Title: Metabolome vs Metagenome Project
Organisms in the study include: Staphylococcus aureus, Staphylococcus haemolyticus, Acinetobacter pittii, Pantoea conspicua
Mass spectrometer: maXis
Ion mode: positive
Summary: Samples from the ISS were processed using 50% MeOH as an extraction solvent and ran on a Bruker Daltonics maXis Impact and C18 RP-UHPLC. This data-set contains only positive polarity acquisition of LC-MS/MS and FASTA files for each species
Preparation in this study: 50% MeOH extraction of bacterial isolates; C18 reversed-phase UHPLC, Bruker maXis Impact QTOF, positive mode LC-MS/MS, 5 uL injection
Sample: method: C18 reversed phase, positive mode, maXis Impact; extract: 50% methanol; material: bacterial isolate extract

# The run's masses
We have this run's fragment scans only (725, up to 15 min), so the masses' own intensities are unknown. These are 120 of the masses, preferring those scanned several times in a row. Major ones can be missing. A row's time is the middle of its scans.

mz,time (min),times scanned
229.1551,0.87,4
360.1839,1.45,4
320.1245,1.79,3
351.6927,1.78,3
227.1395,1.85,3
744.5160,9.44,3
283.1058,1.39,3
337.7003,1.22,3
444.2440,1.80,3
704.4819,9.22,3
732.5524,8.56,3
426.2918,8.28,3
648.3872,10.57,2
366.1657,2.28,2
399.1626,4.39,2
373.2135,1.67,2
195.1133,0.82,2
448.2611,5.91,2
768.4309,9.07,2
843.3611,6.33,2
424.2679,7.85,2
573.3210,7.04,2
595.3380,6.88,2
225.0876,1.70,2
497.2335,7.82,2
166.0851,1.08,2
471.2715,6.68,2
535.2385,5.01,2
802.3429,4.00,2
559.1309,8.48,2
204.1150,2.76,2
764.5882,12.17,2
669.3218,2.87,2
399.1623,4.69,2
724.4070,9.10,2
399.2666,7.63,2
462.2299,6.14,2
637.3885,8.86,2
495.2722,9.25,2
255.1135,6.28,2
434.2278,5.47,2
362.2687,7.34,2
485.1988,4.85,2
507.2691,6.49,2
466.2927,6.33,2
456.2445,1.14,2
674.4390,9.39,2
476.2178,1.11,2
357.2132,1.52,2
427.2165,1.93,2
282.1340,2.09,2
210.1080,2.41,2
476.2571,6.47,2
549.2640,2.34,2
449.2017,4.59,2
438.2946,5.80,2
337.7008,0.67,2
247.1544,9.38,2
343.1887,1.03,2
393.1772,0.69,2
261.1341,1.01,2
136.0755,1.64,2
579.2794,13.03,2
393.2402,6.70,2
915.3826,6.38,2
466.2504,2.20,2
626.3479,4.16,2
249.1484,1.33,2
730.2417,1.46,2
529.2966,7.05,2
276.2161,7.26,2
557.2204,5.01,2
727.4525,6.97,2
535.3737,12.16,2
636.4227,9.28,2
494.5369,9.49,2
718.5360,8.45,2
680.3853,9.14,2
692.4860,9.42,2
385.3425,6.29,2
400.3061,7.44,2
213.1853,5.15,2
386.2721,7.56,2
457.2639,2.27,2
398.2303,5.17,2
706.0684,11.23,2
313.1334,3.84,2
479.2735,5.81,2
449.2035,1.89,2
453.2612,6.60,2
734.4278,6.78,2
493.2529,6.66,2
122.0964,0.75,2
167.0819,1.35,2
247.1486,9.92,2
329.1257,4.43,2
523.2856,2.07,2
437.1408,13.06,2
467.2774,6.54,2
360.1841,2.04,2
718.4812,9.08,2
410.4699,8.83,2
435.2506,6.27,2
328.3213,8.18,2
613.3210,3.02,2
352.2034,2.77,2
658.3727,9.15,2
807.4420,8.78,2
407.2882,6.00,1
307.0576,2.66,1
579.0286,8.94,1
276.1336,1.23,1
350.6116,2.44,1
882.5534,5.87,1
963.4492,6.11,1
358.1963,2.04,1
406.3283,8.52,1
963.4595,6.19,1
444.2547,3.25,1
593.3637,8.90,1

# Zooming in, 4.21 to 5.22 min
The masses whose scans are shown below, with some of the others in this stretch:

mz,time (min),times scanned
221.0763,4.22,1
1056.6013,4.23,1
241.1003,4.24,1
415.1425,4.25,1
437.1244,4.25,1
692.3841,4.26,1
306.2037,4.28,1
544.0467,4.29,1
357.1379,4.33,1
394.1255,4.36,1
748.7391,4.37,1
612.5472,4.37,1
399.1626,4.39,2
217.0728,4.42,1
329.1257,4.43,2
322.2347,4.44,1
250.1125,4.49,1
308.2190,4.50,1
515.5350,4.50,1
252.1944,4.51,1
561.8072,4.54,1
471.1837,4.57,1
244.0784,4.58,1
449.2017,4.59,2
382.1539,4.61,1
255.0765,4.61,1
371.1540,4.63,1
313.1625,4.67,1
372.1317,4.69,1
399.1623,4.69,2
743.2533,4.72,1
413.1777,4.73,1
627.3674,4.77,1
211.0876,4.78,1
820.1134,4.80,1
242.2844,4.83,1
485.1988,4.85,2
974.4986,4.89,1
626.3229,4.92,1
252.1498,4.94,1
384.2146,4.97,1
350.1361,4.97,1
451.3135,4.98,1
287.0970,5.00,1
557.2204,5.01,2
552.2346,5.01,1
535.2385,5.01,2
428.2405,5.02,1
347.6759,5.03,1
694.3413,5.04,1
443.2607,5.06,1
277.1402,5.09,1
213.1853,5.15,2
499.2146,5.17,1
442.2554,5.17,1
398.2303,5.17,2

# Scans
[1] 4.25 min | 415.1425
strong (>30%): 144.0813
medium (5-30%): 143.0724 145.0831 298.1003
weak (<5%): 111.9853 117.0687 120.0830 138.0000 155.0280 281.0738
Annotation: Ranked ion formulas (unconfirmed): C21H21F2N4OS+, score 0.65. Top candidate: [M+H]+ of C21H20F2N4OS. If C21H21F2N4OS+: fragment formulas: 298.1003 C16H16N3OS+, 281.0738 C16H13N2OS+, 143.0724 C5H8FN4+.

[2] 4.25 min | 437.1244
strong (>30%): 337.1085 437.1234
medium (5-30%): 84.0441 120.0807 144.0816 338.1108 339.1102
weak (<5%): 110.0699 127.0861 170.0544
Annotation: Low-mass fragments fit 144.0816 C10H10N+, 120.0807 C8H10N+, 84.0441 C4H6NO+.

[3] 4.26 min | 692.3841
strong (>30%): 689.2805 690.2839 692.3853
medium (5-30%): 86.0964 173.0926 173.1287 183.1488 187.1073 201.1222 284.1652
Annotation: Low-mass fragments fit 86.0964 C5H12N+.

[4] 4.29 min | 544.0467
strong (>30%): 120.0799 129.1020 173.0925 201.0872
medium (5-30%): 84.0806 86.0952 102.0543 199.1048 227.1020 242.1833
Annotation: Low-mass fragments fit 120.0799 C8H10N+, 102.0543 C4H8NO2+, 84.0806 C5H10N+.

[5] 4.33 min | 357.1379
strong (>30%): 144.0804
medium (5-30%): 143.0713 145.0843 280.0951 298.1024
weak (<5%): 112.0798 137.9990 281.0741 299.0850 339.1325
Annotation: [M+H]+ of C18H20N4O2S; best candidate, uncertain: bacillamide C, CC(=O)NC(C)c1nc(C(=O)NCCc2c[nH]c3ccccc23)cs1.
Possible structures for C18H20N4O2S [M+H]+ (probability):
bacillamide C, CC(=O)NC(C)c1nc(C(=O)NCCc2c[nH]c3ccccc23)cs1 0.62
not listed 0.38
Peak formulas, by exact mass:
281.0741 C16H13N2OS+ (C2H8N2O lost)
144.0804 C10H10N+

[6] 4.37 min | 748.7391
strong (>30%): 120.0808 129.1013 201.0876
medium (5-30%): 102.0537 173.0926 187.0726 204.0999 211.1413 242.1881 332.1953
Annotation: Low-mass fragments fit 120.0808 C8H10N+.

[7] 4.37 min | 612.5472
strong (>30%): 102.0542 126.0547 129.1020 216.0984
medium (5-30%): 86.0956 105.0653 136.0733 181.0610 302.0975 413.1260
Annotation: Low-mass fragments fit 105.0653 C3H9N2O2+, 102.0542 C4H8NO2+, 86.0956 C5H12N+.

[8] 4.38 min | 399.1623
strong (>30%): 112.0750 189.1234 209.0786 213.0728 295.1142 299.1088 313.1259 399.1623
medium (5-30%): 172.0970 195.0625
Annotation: Low-mass fragments fit 172.0970 C8H14NO3+.

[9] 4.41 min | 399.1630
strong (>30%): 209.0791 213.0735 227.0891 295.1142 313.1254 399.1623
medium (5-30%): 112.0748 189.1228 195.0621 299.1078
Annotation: Unknown.

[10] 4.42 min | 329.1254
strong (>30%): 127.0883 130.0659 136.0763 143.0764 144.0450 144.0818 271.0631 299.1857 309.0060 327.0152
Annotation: Low-mass fragments fit 136.0763 C8H10NO+, 130.0659 C9H8N+.

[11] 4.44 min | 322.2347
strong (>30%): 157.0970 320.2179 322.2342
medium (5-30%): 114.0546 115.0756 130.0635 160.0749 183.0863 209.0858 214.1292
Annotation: Low-mass fragments fit 115.0756 C6H11O2+, 114.0546 C5H8NO2+.

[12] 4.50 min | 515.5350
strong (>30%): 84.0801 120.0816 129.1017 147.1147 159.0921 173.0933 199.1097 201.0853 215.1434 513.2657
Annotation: Low-mass fragments fit 120.0816 C8H10N+, 84.0801 C5H10N+.

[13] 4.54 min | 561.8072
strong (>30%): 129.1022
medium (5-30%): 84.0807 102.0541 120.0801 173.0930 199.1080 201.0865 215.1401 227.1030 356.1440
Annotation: Low-mass fragments fit 120.0801 C8H10N+, 102.0541 C4H8NO2+, 84.0807 C5H10N+.

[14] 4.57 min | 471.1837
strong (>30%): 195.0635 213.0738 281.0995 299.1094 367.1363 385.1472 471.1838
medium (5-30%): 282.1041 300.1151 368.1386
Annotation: [M+Na]+ of C20H32O11, probably CC(O)CC(=O)OC(C)CC(=O)OC(C)CC(=O)OC(C)CC(=O)OC(C)CC(=O)O. Class: Carboxylic acids and derivatives.
Possible structures for C20H32O11 [M+Na]+ (probability):
CC(O)CC(=O)OC(C)CC(=O)OC(C)CC(=O)OC(C)CC(=O)OC(C)CC(=O)O 0.77
not listed 0.23
Peak formulas, by exact mass:
471.1838 C20H32NaO11+ (precursor)
299.1094 C12H20NaO7+ (C8H12O4 lost)
281.0995 C12H18NaO6+ (C8H14O5 lost)
213.0738 C8H14NaO5+
195.0635 C8H12NaO4+

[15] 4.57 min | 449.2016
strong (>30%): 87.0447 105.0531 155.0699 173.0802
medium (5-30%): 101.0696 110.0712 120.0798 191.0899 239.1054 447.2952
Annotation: Appears at about the same time as scan 14, and together they fit one molecule, C20H32O11, as [M+Na]+ there and [M+H]+ here. From this scan alone: Low-mass fragments fit 120.0798 C8H10N+, 87.0447 C4H7O2+.

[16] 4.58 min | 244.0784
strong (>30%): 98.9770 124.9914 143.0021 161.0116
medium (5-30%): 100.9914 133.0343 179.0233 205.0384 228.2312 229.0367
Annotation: No confident match or formula.

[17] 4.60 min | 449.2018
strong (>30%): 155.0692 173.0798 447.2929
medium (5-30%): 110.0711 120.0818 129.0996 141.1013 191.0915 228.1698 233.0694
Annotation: Elutes with scan 14, and the two masses fit one molecule, C20H32O11, as [M+Na]+ there and [M+H]+ here. Going by this scan only: No annotation.

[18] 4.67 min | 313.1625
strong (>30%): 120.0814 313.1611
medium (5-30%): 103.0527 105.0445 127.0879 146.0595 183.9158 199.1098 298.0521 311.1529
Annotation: Low-mass fragments fit 120.0814 C8H10N+, 105.0445 C6H5N2+.

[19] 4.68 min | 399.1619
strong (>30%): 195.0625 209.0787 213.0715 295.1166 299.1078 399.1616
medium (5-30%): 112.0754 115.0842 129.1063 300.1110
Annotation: The ion is C17H28NaO9+. This scan alone may not settle the call.

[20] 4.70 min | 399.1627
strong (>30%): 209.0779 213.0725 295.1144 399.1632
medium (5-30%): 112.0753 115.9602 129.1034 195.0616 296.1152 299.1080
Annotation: Unassigned.

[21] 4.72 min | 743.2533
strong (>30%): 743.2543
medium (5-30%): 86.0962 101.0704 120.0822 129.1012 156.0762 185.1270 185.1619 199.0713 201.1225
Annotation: Low-mass fragments fit 156.0762 C6H10N3O2+, 101.0704 C4H9N2O+, 86.0962 C5H12N+.

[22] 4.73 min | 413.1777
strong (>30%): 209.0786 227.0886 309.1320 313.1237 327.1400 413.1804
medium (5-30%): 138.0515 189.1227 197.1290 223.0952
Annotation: Likely formula C18H30O9 ([M+Na]+, ion C18H30NaO9+). This scan alone may not settle the call.
Peak formulas, by exact mass:
327.1400 C14H24NaO7+ (C4H6O2 lost)
313.1237 C13H22NaO7+ (C5H8O2 lost)
227.0886 C9H16NaO5+ (C9H14O4 lost)
209.0786 C9H14NaO4+

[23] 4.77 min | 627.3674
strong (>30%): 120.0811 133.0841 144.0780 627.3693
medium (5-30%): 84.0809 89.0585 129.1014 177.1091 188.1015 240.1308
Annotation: Low-mass fragments fit 120.0811 C8H10N+, 84.0809 C5H10N+.

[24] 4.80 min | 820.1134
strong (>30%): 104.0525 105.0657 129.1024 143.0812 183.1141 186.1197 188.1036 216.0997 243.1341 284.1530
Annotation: Low-mass fragments fit 143.0812 C6H11N2O2+, 129.1024 C6H13N2O+, 105.0657 C3H9N2O2+.

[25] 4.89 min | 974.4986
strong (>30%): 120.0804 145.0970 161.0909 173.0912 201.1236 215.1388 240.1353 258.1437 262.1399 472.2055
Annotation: Low-mass fragments fit 173.0912 C7H13N2O3+, 161.0909 C6H13N2O3+, 145.0970 C6H13N2O2+, 120.0804 C8H10N+.

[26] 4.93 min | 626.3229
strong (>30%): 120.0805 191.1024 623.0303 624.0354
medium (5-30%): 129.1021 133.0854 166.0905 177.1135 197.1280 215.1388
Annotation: Low-mass fragments fit 120.0805 C8H10N+.

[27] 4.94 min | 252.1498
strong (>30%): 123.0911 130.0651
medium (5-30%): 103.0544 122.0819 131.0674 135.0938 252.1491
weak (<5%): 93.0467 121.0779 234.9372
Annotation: Likely formula C16H17N3 ([M+H]+, ion C16H18N3+). Class: Indoles and derivatives.
Peak formulas, by exact mass:
252.1491 C16H18N3+ (precursor)
130.0651 C9H8N+ (C7H10N2 lost)
123.0911 C7H11N2+ (C9H7N lost)
103.0544 C8H7+ (C8H11N3 lost)

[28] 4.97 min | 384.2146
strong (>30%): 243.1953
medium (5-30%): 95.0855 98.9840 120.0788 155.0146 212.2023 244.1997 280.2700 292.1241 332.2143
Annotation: [M+H]+ of LPE 11:0, C16H34NO7P (rule-based lipid annotation).
Peak formulas, by exact mass:
243.1953 C14H27O3+ (C2H8NO4P lost)
98.9840 H4O4P+
95.0855 C7H11+

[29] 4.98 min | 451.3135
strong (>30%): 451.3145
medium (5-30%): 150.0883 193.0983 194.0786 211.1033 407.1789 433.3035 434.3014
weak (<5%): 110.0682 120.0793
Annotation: Ion formula probably C23H44N2NaO5+.

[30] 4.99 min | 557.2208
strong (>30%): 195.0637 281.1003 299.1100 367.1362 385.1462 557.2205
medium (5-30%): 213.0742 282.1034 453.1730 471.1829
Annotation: [M+Na]+ of C24H38O13, probably CC(O)CC(=O)OC(C)CC(=O)OC(C)CC(=O)OC(C)CC(=O)OC(C)CC(=O)OC(C)CC(=O)O. Class: Carboxylic acids and derivatives.
Possible structures for C24H38O13 [M+Na]+ (probability):
CC(O)CC(=O)OC(C)CC(=O)OC(C)CC(=O)OC(C)CC(=O)OC(C)CC(=O)OC(C)CC(=O)O 0.79
not listed 0.21
Peak formulas, by exact mass:
557.2205 C24H38NaO13+ (precursor)
385.1462 C16H26NaO9+ (C8H12O4 lost)
299.1100 C12H20NaO7+
195.0637 C8H12NaO4+

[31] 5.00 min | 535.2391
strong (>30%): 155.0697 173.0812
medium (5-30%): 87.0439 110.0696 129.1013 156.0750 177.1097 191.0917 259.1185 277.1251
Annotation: Appears at about the same time as scan 30, and the two masses fit one molecule, C24H38O13, as [M+Na]+ there and [M+H]+ here. [M+H]+ of C24H38O13, probably CC(O)CC(=O)OC(C)CC(=O)OC(C)CC(=O)OC(C)CC(=O)OC(C)CC(=O)OC(C)CC(=O)O. Class: Carboxylic acids and derivatives. Another ion of the same compound would help confirm this.
Peak formulas, by exact mass:
259.1185 C12H19O6+
191.0917 C8H15O5+
173.0812 C8H13O4+
155.0697 C8H11O3+
87.0439 C4H7O2+

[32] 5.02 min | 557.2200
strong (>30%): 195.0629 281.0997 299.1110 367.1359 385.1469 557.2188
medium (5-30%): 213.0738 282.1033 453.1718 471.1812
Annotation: [M+Na]+ of C24H38O13, probably CC(O)CC(=O)OC(C)CC(=O)OC(C)CC(=O)OC(C)CC(=O)OC(C)CC(=O)OC(C)CC(=O)O. Class: Carboxylic acids and derivatives.
Possible structures for C24H38O13 [M+Na]+ (probability):
CC(O)CC(=O)OC(C)CC(=O)OC(C)CC(=O)OC(C)CC(=O)OC(C)CC(=O)OC(C)CC(=O)O 0.77
not listed 0.23
Peak formulas, by exact mass:
557.2188 C24H38NaO13+ (precursor)
471.1812 C20H32NaO11+ (C4H6O2 lost)
453.1718 C20H30NaO10+ (C4H8O3 lost)
367.1359 C16H24NaO8+ (C8H14O5 lost)
281.0997 C12H18NaO6+
213.0738 C8H14NaO5+
195.0629 C8H12NaO4+

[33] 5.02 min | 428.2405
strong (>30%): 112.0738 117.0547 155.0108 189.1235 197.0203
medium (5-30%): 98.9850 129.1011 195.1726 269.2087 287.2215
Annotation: Neutral losses: C2H8NO4P to 287.2215. Low-mass fragments fit 117.0547 C5H9O3+.

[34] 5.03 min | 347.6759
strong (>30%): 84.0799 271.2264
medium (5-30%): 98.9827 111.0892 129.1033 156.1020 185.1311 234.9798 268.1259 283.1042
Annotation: Low-mass fragments fit 84.0799 C5H10N+.

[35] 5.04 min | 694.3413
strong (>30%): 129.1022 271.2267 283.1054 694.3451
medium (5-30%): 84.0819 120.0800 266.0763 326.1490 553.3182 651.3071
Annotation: Low-mass fragments fit 120.0800 C8H10N+.

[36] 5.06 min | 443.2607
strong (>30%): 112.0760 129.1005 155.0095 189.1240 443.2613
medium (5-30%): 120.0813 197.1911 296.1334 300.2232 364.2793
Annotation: Low-mass fragments fit 120.0813 C8H10N+, 112.0760 C6H10NO+.

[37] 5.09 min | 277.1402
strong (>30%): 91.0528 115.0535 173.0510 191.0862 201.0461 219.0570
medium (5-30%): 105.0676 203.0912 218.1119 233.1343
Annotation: No annotation.

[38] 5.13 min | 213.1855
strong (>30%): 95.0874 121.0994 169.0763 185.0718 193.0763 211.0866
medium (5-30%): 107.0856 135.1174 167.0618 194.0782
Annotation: Ion formula probably C13H25O2+. Much of the strong signal is not assigned to this ion.

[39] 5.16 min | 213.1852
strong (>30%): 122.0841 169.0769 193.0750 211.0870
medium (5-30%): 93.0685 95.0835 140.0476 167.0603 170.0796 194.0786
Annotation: Ion formula probably C13H25O2+. Much of the strong signal is not assigned to this ion.

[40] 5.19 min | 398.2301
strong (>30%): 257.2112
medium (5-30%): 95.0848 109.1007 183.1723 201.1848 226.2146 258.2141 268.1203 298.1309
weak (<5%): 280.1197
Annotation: Fragments are those of a lysophosphatidylethanolamine. Mass fits LPE 12:0, C17H36NO7P, as [M+H]+.
Peak formulas, by exact mass:
298.1309 C15H23O4P+•
257.2112 C15H29O3+ (C2H8NO4P lost)
201.1848 C12H25O2+ (C5H12NO5P lost)
109.1007 C8H13+
95.0848 C7H11+

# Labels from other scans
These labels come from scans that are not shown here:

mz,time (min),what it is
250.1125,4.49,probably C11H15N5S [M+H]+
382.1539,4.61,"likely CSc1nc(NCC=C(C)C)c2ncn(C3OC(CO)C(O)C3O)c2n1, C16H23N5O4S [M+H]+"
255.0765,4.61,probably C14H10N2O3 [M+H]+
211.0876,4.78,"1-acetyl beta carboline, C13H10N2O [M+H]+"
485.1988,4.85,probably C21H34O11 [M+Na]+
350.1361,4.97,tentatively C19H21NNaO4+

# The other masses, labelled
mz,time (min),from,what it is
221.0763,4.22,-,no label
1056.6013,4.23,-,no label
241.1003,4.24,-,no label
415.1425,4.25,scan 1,no label
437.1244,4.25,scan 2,no label
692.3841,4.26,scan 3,no label
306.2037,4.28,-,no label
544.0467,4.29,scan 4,no label
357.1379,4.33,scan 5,"tentatively bacillamide C, C18H20N4O2S [M+H]+"
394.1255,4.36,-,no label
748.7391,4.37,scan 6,no label
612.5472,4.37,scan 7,no label
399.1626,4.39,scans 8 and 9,no label
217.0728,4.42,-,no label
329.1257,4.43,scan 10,no label
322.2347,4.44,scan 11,no label
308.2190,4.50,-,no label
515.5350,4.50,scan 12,no label
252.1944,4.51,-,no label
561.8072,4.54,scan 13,no label
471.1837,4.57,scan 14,"likely CC(O)CC(=O)OC(C)CC(=O)OC(C)CC(=O)OC(C)CC(=O)OC(C)CC(=O)O, C20H32O11 [M+Na]+"
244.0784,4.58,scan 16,no label
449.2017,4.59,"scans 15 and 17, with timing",probably [M+H]+ of the molecule that gives 471.1837 (C20H32O11)
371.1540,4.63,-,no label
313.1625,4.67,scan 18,no label
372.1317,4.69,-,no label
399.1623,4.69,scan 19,probably C17H28NaO9+
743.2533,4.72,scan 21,no label
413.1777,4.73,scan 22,probably C18H30O9 [M+Na]+
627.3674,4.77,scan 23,no label
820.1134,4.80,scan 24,no label
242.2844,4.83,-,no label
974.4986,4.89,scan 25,no label
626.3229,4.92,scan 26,no label
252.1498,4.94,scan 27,probably C16H17N3 [M+H]+
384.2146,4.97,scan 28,"LPE 11:0, C16H34NO7P [M+H]+"
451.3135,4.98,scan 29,tentatively C23H44N2NaO5+
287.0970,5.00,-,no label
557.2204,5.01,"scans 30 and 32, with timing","probably [M+Na]+ of the molecule that gives 535.2385 (C24H38O13), usually a lab contaminant"
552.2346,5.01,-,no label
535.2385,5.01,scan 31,"likely CC(O)CC(=O)OC(C)CC(=O)OC(C)CC(=O)OC(C)CC(=O)OC(C)CC(=O)OC(C)CC(=O)O, C24H38O13 [M+H]+, usually a lab contaminant"
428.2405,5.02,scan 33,no label
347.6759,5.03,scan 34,no label
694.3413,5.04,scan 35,no label
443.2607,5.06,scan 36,no label
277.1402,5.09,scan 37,no label
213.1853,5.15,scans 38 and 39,tentatively C13H25O2+ (the spectrum may be mixed)
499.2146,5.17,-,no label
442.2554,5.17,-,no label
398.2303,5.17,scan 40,"LPE 12:0, C17H36NO7P [M+H]+"

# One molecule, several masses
- At 4.57 min, 2 masses probably come from one molecule, likely CC(O)CC(=O)OC(C)CC(=O)OC(C)CC(=O)OC(C)CC(=O)OC(C)CC(=O)O (C20H32O11): 471.1837 [M+Na]+ and 449.2017 [M+H]+.
- At 5.01 min, 2 masses probably come from one molecule, likely CC(O)CC(=O)OC(C)CC(=O)OC(C)CC(=O)OC(C)CC(=O)OC(C)CC(=O)OC(C)CC(=O)O (C24H38O13), usually a lab contaminant: 535.2385 [M+H]+ and 557.2204 [M+Na]+.